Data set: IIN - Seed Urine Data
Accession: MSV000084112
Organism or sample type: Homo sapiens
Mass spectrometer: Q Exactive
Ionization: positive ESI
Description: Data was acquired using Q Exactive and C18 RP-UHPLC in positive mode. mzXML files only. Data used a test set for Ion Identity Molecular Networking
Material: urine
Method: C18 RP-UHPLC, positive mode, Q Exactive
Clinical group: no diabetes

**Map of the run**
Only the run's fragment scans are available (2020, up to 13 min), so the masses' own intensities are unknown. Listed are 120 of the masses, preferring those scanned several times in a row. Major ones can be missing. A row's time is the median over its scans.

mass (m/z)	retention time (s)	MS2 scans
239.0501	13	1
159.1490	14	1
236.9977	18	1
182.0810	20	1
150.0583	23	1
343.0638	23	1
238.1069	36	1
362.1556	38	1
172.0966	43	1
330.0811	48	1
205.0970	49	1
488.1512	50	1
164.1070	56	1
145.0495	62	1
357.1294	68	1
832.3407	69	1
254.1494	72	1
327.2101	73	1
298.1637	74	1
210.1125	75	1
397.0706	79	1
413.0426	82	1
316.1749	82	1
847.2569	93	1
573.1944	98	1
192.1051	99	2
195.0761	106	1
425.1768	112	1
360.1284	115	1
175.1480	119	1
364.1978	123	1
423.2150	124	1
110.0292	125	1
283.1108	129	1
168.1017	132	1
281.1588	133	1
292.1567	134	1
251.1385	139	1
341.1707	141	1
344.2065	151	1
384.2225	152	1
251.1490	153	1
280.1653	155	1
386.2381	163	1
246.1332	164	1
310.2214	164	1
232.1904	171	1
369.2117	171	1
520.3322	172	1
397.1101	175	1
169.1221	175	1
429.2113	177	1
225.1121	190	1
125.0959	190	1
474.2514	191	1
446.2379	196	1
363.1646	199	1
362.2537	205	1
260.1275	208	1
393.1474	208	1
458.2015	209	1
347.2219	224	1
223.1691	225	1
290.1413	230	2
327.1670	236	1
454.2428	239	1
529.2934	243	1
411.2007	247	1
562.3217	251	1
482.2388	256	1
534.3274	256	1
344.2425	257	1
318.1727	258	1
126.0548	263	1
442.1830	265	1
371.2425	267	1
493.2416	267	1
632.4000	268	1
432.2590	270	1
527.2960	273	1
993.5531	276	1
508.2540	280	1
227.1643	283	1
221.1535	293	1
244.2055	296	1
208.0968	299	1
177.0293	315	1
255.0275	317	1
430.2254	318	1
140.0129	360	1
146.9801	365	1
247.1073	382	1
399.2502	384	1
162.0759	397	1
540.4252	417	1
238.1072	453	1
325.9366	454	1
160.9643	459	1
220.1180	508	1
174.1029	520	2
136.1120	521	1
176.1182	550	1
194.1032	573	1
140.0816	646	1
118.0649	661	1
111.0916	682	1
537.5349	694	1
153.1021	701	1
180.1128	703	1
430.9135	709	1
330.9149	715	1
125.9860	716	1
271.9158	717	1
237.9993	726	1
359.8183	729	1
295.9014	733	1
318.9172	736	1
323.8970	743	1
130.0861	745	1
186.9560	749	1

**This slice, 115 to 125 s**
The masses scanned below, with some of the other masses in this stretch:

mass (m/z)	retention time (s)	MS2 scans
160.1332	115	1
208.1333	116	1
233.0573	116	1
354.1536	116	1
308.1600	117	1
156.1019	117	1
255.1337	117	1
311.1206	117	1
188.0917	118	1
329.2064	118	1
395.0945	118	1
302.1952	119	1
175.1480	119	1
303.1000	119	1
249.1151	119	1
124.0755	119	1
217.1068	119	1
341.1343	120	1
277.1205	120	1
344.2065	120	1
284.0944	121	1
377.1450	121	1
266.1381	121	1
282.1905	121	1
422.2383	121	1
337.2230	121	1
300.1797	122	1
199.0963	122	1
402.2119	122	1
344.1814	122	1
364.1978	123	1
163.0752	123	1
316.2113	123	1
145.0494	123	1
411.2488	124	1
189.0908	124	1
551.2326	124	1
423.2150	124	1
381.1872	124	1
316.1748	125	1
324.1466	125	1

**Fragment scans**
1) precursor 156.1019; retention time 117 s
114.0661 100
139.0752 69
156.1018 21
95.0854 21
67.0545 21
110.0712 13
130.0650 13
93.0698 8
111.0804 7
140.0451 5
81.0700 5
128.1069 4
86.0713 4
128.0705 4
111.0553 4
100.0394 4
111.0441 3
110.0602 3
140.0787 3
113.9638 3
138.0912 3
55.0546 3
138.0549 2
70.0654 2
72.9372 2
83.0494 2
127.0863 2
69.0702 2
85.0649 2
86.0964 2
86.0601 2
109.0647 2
The ion is C8H14NO2+.

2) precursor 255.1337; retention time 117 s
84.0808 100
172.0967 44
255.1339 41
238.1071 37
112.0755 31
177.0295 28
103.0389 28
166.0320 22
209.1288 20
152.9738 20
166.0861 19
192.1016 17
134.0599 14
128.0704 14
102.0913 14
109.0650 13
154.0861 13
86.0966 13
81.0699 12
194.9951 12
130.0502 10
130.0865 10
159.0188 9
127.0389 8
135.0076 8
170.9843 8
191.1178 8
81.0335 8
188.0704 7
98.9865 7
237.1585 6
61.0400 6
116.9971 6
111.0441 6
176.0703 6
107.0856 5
C12H19N2O4+; most likely C12H18N2O4 as [M+H]+. No structure assigned.
Assigned peaks:
81.0335: C5H5O+
81.0699: C6H9+
84.0808: C5H10N+
86.0966: C5H12N+
102.0913: C5H12NO+
103.0389: C4H7O3+
107.0856: C8H11+
109.0650: C7H9O+
111.0441: C6H7O2+
112.0755: C6H10NO+
127.0389: C6H7O3+
128.0704: C6H10NO2+
130.0502: C5H8NO3+
130.0865: C6H12NO2+
134.0599: C8H8NO+
154.0861: C8H12NO2+
166.0861: C9H12NO2+ loss of C3H7NO2
172.0967: C8H14NO3+ loss of C4H5NO
176.0703: C10H10NO2+
188.0704: C11H10NO2+
191.1178: C11H15N2O+ loss of CH2O2 + H2O
192.1016: C11H14NO2+ loss of CH5NO2
209.1288: C11H17N2O2+ loss of CH2O2
238.1071: C12H16NO4+ loss of NH3
255.1339: precursor

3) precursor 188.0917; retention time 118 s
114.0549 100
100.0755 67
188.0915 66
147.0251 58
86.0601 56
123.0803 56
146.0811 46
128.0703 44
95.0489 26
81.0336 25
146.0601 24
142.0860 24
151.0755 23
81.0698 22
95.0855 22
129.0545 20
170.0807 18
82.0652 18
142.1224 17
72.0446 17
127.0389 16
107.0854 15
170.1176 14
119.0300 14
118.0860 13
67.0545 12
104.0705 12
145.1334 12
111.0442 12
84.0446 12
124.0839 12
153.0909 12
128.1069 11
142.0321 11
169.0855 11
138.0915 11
C8H14NO4+; most likely C8H13NO4 as [M+H]+. No structure assigned.
Assigned peaks:
67.0545: C5H7+
72.0446: C3H6NO+
81.0336: C5H5O+
81.0698: C6H9+
82.0652: C5H8N+
84.0446: C4H6NO+
86.0601: C4H8NO+
95.0489: C6H7O+ loss of C2H7NO3
95.0855: C7H11+ loss of CH3NO4
100.0755: C5H10NO+ loss of C3H4O3
104.0705: C4H10NO2+ loss of C4H4O2
111.0442: C6H7O2+ loss of C2H7NO2
114.0549: C5H8NO2+ loss of C3H6O2
118.0860: C5H12NO2+ loss of C3H2O2
127.0389: C6H7O3+ loss of C2H7NO
128.0703: C6H10NO2+ loss of C2H4O2
129.0545: C6H9O3+ loss of C2H5NO
142.0860: C7H12NO2+ loss of CH2O2
146.0811: C6H12NO3+ loss of C2H2O
170.0807: C8H12NO3+ loss of H2O
188.0915: precursor

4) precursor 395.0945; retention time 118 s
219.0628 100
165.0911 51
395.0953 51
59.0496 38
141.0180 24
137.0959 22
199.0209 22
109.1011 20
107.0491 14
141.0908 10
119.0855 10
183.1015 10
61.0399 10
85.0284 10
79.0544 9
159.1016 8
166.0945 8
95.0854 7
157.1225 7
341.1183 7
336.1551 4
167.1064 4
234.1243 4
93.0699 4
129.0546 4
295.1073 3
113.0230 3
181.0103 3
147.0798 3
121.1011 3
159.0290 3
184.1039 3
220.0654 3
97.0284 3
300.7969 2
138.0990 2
C16H20NaO10+; most likely C16H20O10 as [M+Na]+. No structure assigned.
Assigned peaks:
59.0496: C3H7O+
79.0544: C6H7+
85.0284: C4H5O2+
95.0854: C7H11+
107.0491: C7H7O+
109.1011: C8H13+
119.0855: C9H11+
137.0959: C9H13O+
141.0180: C6H5O4+
141.0908: C8H13O2+
157.1225: C9H17O2+
159.1016: C8H15O3+
165.0911: C10H13O2+
183.1015: C10H15O3+
199.0209: C6H8NaO6+
219.0628: C10H12NaO4+
395.0953: precursor

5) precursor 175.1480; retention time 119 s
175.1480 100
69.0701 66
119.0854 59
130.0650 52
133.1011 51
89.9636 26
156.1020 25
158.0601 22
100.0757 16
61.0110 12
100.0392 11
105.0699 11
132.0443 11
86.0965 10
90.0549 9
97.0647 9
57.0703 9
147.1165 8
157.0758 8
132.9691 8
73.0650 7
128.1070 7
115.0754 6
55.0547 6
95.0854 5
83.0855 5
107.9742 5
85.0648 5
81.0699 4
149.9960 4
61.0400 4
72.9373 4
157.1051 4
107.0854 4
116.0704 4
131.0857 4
Neutral losses: C2H4 to 147.1165, C3H6 to 133.1011, C4H8 to 119.0854. Fragments with one fitting formula: 147.1165 C11H15+, 133.1011 C10H13+, 131.0857 C10H11+, 119.0854 C9H11+, 107.0854 C8H11+, 105.0699 C8H9+, 95.0854 C7H11+, 83.0855 C6H11+, 81.0699 C6H9+, 69.0701 C5H9+, 57.0703 C4H9+, 55.0547 C4H7+.

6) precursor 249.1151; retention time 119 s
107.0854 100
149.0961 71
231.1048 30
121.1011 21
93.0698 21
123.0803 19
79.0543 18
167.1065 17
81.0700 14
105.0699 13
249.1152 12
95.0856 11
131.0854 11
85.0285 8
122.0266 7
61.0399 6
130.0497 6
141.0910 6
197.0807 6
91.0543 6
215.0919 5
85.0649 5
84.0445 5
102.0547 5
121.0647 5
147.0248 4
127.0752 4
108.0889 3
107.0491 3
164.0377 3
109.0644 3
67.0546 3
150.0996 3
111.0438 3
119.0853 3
Candidate ion formulas, none certain: C11H21O4S+, score 0.84. If right, neutral C11H20O4S, [M+H]+. Assuming C11H21O4S+: fragments: 231.1048 C11H19O3S+, 167.1065 C10H15O2+, 149.0961 C10H13O+, 141.0910 C8H13O2+, 131.0854 C10H11+, 123.0803 C8H11O+, 121.1011 C9H13+, 121.0647 C8H9O+, 107.0854 C8H11+, 105.0699 C8H9+, 95.0856 C7H11+, 93.0698 C7H9+, 91.0543 C7H7+, 85.0649 C5H9O+, 85.0285 C4H5O2+, 81.0700 C6H9+, 79.0543 C6H7+. Neutral losses: H2O to 231.1048.

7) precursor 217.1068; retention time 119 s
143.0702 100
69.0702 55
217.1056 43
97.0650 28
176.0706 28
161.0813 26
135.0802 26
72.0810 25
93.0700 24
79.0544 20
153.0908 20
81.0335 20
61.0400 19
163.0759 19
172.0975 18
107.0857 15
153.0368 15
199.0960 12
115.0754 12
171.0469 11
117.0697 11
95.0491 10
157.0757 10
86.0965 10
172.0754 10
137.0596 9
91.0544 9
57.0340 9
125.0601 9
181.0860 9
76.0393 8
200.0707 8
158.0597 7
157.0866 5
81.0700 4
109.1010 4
Best ion formula, uncertain: C10H17O5+.
Assigned peaks:
57.0340: C3H5O+
69.0702: C5H9+
79.0544: C6H7+
81.0335: C5H5O+
81.0700: C6H9+
91.0544: C7H7+
93.0700: C7H9+
95.0491: C6H7O+
97.0650: C6H9O+
107.0857: C8H11+
109.1010: C8H13+
115.0754: C6H11O2+
117.0697: C9H9+
125.0601: C7H9O2+ loss of C3H8O3
135.0802: C9H11O+
137.0596: C8H9O2+
143.0702: C7H11O3+ loss of C3H6O2
153.0908: C9H13O2+ loss of CH2O2 + H2O
157.0866: C8H13O3+ loss of C2H4O2
161.0813: C7H13O4+ loss of C3H4O
163.0759: C10H11O2+ loss of 3 H2O
181.0860: C10H13O3+ loss of 2 H2O
199.0960: C10H15O4+ loss of H2O
217.1056: precursor

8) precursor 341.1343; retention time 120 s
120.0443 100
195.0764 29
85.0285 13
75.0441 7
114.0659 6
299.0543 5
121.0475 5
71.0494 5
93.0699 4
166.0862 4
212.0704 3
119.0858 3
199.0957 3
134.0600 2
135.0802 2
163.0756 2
Best ion formula, uncertain: C15H21N2O7+.
Structure candidates for C15H20N2O7 [M+H]+, most likely first:
CC1OC(Nc2ccccc2C(=O)NCC(=O)O)C(O)C(O)C1O (in silico), p=0.15
none of these, p=0.85
Assigned peaks:
71.0494: C4H7O+
75.0441: C3H7O2+
85.0285: C4H5O2+
93.0699: C7H9+
120.0443: C7H6NO+
195.0764: C9H11N2O3+

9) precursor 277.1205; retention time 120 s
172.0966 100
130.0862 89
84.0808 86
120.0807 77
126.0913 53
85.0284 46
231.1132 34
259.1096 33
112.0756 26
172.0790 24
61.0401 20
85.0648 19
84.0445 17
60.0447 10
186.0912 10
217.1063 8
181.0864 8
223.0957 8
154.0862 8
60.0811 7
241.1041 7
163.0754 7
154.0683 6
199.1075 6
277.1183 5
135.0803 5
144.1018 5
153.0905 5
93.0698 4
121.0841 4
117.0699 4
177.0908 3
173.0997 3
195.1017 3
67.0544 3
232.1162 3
Candidate ion formulas, none certain: C11H21N2O4S+, score 0.14. Neutral losses: H2O to 259.1096. Fragments with one fitting formula: 172.0966 C8H14NO3+, 154.0862 C8H12NO2+, 144.1018 C7H14NO2+, 135.0803 C9H11O+, 130.0862 C6H12NO2+, 126.0913 C7H12NO+, 120.0807 C8H10N+, 112.0756 C6H10NO+, 85.0648 C5H9O+, 85.0284 C4H5O2+, 84.0808 C5H10N+, 84.0445 C4H6NO+, 60.0811 C3H10N+, 60.0447 C2H6NO+.

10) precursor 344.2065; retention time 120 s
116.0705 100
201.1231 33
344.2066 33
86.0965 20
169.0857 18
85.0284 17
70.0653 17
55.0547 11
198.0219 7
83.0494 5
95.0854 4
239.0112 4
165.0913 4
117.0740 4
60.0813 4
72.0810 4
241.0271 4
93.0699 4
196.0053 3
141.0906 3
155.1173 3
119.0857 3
A weak lead: CAR 10:2;O2, C17H29NO6, [M+H]+.
Assigned peaks:
55.0547: C4H7+
60.0813: C3H10N+
70.0653: C4H8N+
72.0810: C4H10N+
83.0494: C5H7O+
85.0284: C4H5O2+
86.0965: C5H12N+
95.0854: C7H11+
116.0705: C5H10NO2+
165.0913: C10H13O2+
169.0857: C9H13O3+
344.2066: precursor

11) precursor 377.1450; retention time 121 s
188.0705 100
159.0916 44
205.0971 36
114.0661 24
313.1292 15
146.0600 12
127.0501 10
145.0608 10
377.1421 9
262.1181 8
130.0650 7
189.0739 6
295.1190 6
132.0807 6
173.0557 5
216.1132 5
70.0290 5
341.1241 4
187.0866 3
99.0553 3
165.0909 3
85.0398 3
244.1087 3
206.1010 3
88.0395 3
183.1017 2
[M+H]+ of C17H20N4O6; probably NC(CC(=O)O)C(=O)NCC(=O)NC(Cc1c[nH]c2ccccc12)C(=O)O or a near isomer.
Assigned peaks:
70.0290: C3H4NO+
114.0661: C4H8N3O+
127.0501: C5H7N2O2+
130.0650: C9H8N+
132.0807: C9H10N+
145.0608: C5H9N2O3+
146.0600: C9H8NO+
159.0916: C10H11N2+
173.0557: C6H9N2O4+
188.0705: C11H10NO2+
205.0971: C11H13N2O2+
216.1132: C12H14N3O+
262.1181: C13H16N3O3+
295.1190: C16H15N4O2+
313.1292: C16H17N4O3+ loss of CH2O2 + H2O
377.1421: precursor

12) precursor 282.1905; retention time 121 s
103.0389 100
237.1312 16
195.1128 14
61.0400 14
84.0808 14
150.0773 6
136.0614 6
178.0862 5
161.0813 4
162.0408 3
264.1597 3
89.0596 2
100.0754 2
C12H28NO6+; most likely C12H24O6 as [M+NH4]+. No structure assigned.
Assigned peaks:
103.0389: C4H7O3+

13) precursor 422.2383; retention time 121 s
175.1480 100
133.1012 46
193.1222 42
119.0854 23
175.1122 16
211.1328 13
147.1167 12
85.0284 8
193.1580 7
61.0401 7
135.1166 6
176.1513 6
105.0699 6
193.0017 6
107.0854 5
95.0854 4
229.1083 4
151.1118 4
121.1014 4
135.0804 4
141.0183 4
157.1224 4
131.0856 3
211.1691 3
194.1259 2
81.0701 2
C19H36NO9+; most likely C19H32O9 as [M+NH4]+. No structure assigned.
Assigned peaks:
85.0284: C4H5O2+
95.0854: C7H11+
105.0699: C8H9+
107.0854: C8H11+
119.0854: C9H11+
133.1012: C10H13+
135.1166: C10H15+
147.1167: C11H15+
151.1118: C10H15O+
175.1122: C12H15O+
175.1480: C13H19+
193.1222: C12H17O2+
193.1580: C13H21O+
211.1328: C12H19O3+

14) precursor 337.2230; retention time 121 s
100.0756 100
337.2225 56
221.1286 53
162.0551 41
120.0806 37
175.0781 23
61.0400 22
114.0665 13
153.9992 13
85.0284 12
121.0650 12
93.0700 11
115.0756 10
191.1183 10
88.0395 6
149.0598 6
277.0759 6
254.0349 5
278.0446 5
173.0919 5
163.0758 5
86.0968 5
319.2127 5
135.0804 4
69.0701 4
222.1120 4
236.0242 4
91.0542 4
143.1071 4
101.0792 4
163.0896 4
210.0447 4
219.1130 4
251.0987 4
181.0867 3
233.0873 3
Best ion formula, uncertain: C17H29N4O3+.
Assigned peaks:
69.0701: C5H9+
85.0284: C4H5O2+
86.0968: C5H12N+
88.0395: C3H6NO2+
91.0542: C7H7+
93.0700: C7H9+
100.0756: C5H10NO+
114.0665: C4H8N3O+
115.0756: C6H11O2+
120.0806: C8H10N+
121.0650: C8H9O+
135.0804: C9H11O+
143.1071: C8H15O2+
149.0598: C9H9O2+
162.0551: C9H8NO2+
163.0758: C10H11O2+
173.0919: C7H13N2O3+
191.1183: C11H15N2O+
221.1286: C12H17N2O2+
222.1120: C12H16NO3+
319.2127: C17H27N4O2+ loss of H2O
337.2225: precursor

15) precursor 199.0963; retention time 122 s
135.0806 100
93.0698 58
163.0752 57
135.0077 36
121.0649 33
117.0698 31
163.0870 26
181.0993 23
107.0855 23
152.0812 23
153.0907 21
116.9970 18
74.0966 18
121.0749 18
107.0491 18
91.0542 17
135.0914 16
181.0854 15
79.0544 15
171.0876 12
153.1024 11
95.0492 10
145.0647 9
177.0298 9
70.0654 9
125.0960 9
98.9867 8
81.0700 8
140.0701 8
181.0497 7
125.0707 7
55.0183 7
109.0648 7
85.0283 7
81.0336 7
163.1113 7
C10H15O4+; most likely C10H14O4 as [M+H]+. No structure assigned.
Assigned peaks:
55.0183: C3H3O+
79.0544: C6H7+
81.0336: C5H5O+
81.0700: C6H9+
85.0283: C4H5O2+
91.0542: C7H7+
93.0698: C7H9+
95.0492: C6H7O+
107.0491: C7H7O+ loss of C3H8O3
107.0855: C8H11+ loss of C2H4O4
109.0648: C7H9O+ loss of C3H6O3
117.0698: C9H9+
121.0649: C8H9O+ loss of C2H6O3
125.0960: C8H13O+ loss of C2H2O3
135.0806: C9H11O+ loss of CH2O2 + H2O
145.0647: C10H9O+ loss of 3 H2O
153.0907: C9H13O2+ loss of CH2O2
163.0752: C10H11O2+ loss of 2 H2O
181.0854: C10H13O3+ loss of H2O

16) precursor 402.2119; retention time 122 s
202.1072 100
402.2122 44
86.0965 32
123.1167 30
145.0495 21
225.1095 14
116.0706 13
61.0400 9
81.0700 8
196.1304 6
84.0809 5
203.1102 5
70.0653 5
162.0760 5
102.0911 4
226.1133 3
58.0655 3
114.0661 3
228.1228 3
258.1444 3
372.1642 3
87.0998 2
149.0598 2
C19H32NO8+; most likely C19H31NO8 as [M+H]+. No structure assigned.
Structure candidates for C19H31NO8 [M+H]+, most likely first:
CC1(C)CC(OC(=O)CCC(=O)O)CC(C)(C)N1CCOC(=O)CCC(=O)O (in silico), p=0.22
none of these, p=0.78
Assigned peaks:
70.0653: C4H8N+
81.0700: C6H9+
84.0809: C5H10N+
86.0965: C5H12N+
116.0706: C5H10NO2+
123.1167: C9H15+
145.0495: C6H9O4+
162.0760: C6H12NO4+
202.1072: C9H16NO4+
402.2122: precursor

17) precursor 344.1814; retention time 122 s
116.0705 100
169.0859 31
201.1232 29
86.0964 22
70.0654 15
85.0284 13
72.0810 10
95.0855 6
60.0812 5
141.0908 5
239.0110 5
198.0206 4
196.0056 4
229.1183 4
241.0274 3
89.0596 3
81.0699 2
C15H26N3O6+; most likely C15H25N3O6 as [M+H]+. No structure assigned. Class: Carboxylic acids and derivatives.
Assigned peaks:
60.0812: C3H10N+
70.0654: C4H8N+
72.0810: C4H10N+
85.0284: C4H5O2+
86.0964: C5H12N+
95.0855: C7H11+
116.0705: C5H10NO2+
141.0908: C8H13O2+
169.0859: C9H13O3+
201.1232: C9H17N2O3+

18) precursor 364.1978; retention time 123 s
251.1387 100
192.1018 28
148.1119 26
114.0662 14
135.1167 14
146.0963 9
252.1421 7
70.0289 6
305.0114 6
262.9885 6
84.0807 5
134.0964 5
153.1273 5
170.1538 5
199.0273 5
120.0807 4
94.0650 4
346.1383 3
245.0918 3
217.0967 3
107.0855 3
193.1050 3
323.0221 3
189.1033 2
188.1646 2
Best ion formula, uncertain: C16H30NO8+. This scan alone may not settle the call.

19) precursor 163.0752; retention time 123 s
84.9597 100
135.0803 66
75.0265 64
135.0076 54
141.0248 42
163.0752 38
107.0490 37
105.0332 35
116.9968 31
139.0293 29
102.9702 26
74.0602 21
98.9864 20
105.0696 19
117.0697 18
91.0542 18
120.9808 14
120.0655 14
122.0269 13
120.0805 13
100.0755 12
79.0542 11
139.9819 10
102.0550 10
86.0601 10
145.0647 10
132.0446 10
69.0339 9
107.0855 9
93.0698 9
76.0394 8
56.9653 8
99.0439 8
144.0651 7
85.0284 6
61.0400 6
Elutes with scan 15, and together they fit one molecule, C10H14O4, as [M+H]+ there and [M+H-2H2O]+ here. Without that clue: Neutral losses: CO to 135.0803, CH2O2 to 117.0697. Fragments with one fitting formula: 135.0803 C9H11O+, 117.0697 C9H9+, 107.0855 C8H11+, 107.0490 C7H7O+, 105.0696 C8H9+, 100.0755 C5H10NO+, 93.0698 C7H9+, 91.0542 C7H7+, 86.0601 C4H8NO+, 85.0284 C4H5O2+, 79.0542 C6H7+, 69.0339 C4H5O+.

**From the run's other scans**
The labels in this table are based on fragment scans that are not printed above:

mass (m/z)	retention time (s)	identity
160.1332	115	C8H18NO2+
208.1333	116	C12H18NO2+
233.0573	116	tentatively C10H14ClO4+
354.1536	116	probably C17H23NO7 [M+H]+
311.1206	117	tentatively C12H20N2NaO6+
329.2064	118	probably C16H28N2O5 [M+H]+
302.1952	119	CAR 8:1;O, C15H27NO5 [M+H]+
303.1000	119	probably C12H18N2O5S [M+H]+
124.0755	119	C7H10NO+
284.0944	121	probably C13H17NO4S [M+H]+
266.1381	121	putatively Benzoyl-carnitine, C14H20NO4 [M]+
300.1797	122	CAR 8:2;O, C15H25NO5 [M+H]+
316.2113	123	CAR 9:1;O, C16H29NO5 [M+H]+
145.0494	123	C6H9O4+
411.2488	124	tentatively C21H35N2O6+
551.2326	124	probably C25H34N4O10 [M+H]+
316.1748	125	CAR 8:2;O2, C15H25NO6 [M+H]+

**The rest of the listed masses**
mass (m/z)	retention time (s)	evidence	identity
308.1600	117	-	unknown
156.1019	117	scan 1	probably C8H14NO2+
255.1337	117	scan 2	probably C12H18N2O4 [M+H]+
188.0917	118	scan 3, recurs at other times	probably C8H13NO4 [M+H]+ (perhaps background, or a peak's tail)
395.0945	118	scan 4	probably C16H20O10 [M+Na]+
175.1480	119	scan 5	unknown
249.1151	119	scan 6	unknown
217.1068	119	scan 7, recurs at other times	tentatively C10H17O5+ (perhaps background, or a peak's tail)
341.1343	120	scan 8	tentatively C15H21N2O7+
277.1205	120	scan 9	unknown
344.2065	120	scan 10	tentatively CAR 10:2;O2, C17H29NO6 [M+H]+
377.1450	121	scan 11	likely NC(CC(=O)O)C(=O)NCC(=O)NC(Cc1c[nH]c2ccccc12)C(=O)O or an isomer, C17H20N4O6 [M+H]+
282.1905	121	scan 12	probably C12H24O6 [M+NH4]+, in a PEG-type series, so probably a contaminant
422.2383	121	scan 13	probably C19H32O9 [M+NH4]+
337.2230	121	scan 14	tentatively C17H29N4O3+
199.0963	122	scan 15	probably C10H14O4 [M+H]+
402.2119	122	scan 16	probably C19H31NO8 [M+H]+
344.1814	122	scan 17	probably C15H25N3O6 [M+H]+
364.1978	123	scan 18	tentatively C16H30NO8+
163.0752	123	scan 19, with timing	probably [M+H-2H2O]+ of the molecule that gives 199.0963 (C10H14O4)
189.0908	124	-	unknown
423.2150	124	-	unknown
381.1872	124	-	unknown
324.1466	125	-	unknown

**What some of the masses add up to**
- At 122 s, 2 masses probably come from one molecule, C10H14O4: 199.0963 [M+H]+ and 163.0752 [M+H-2H2O]+.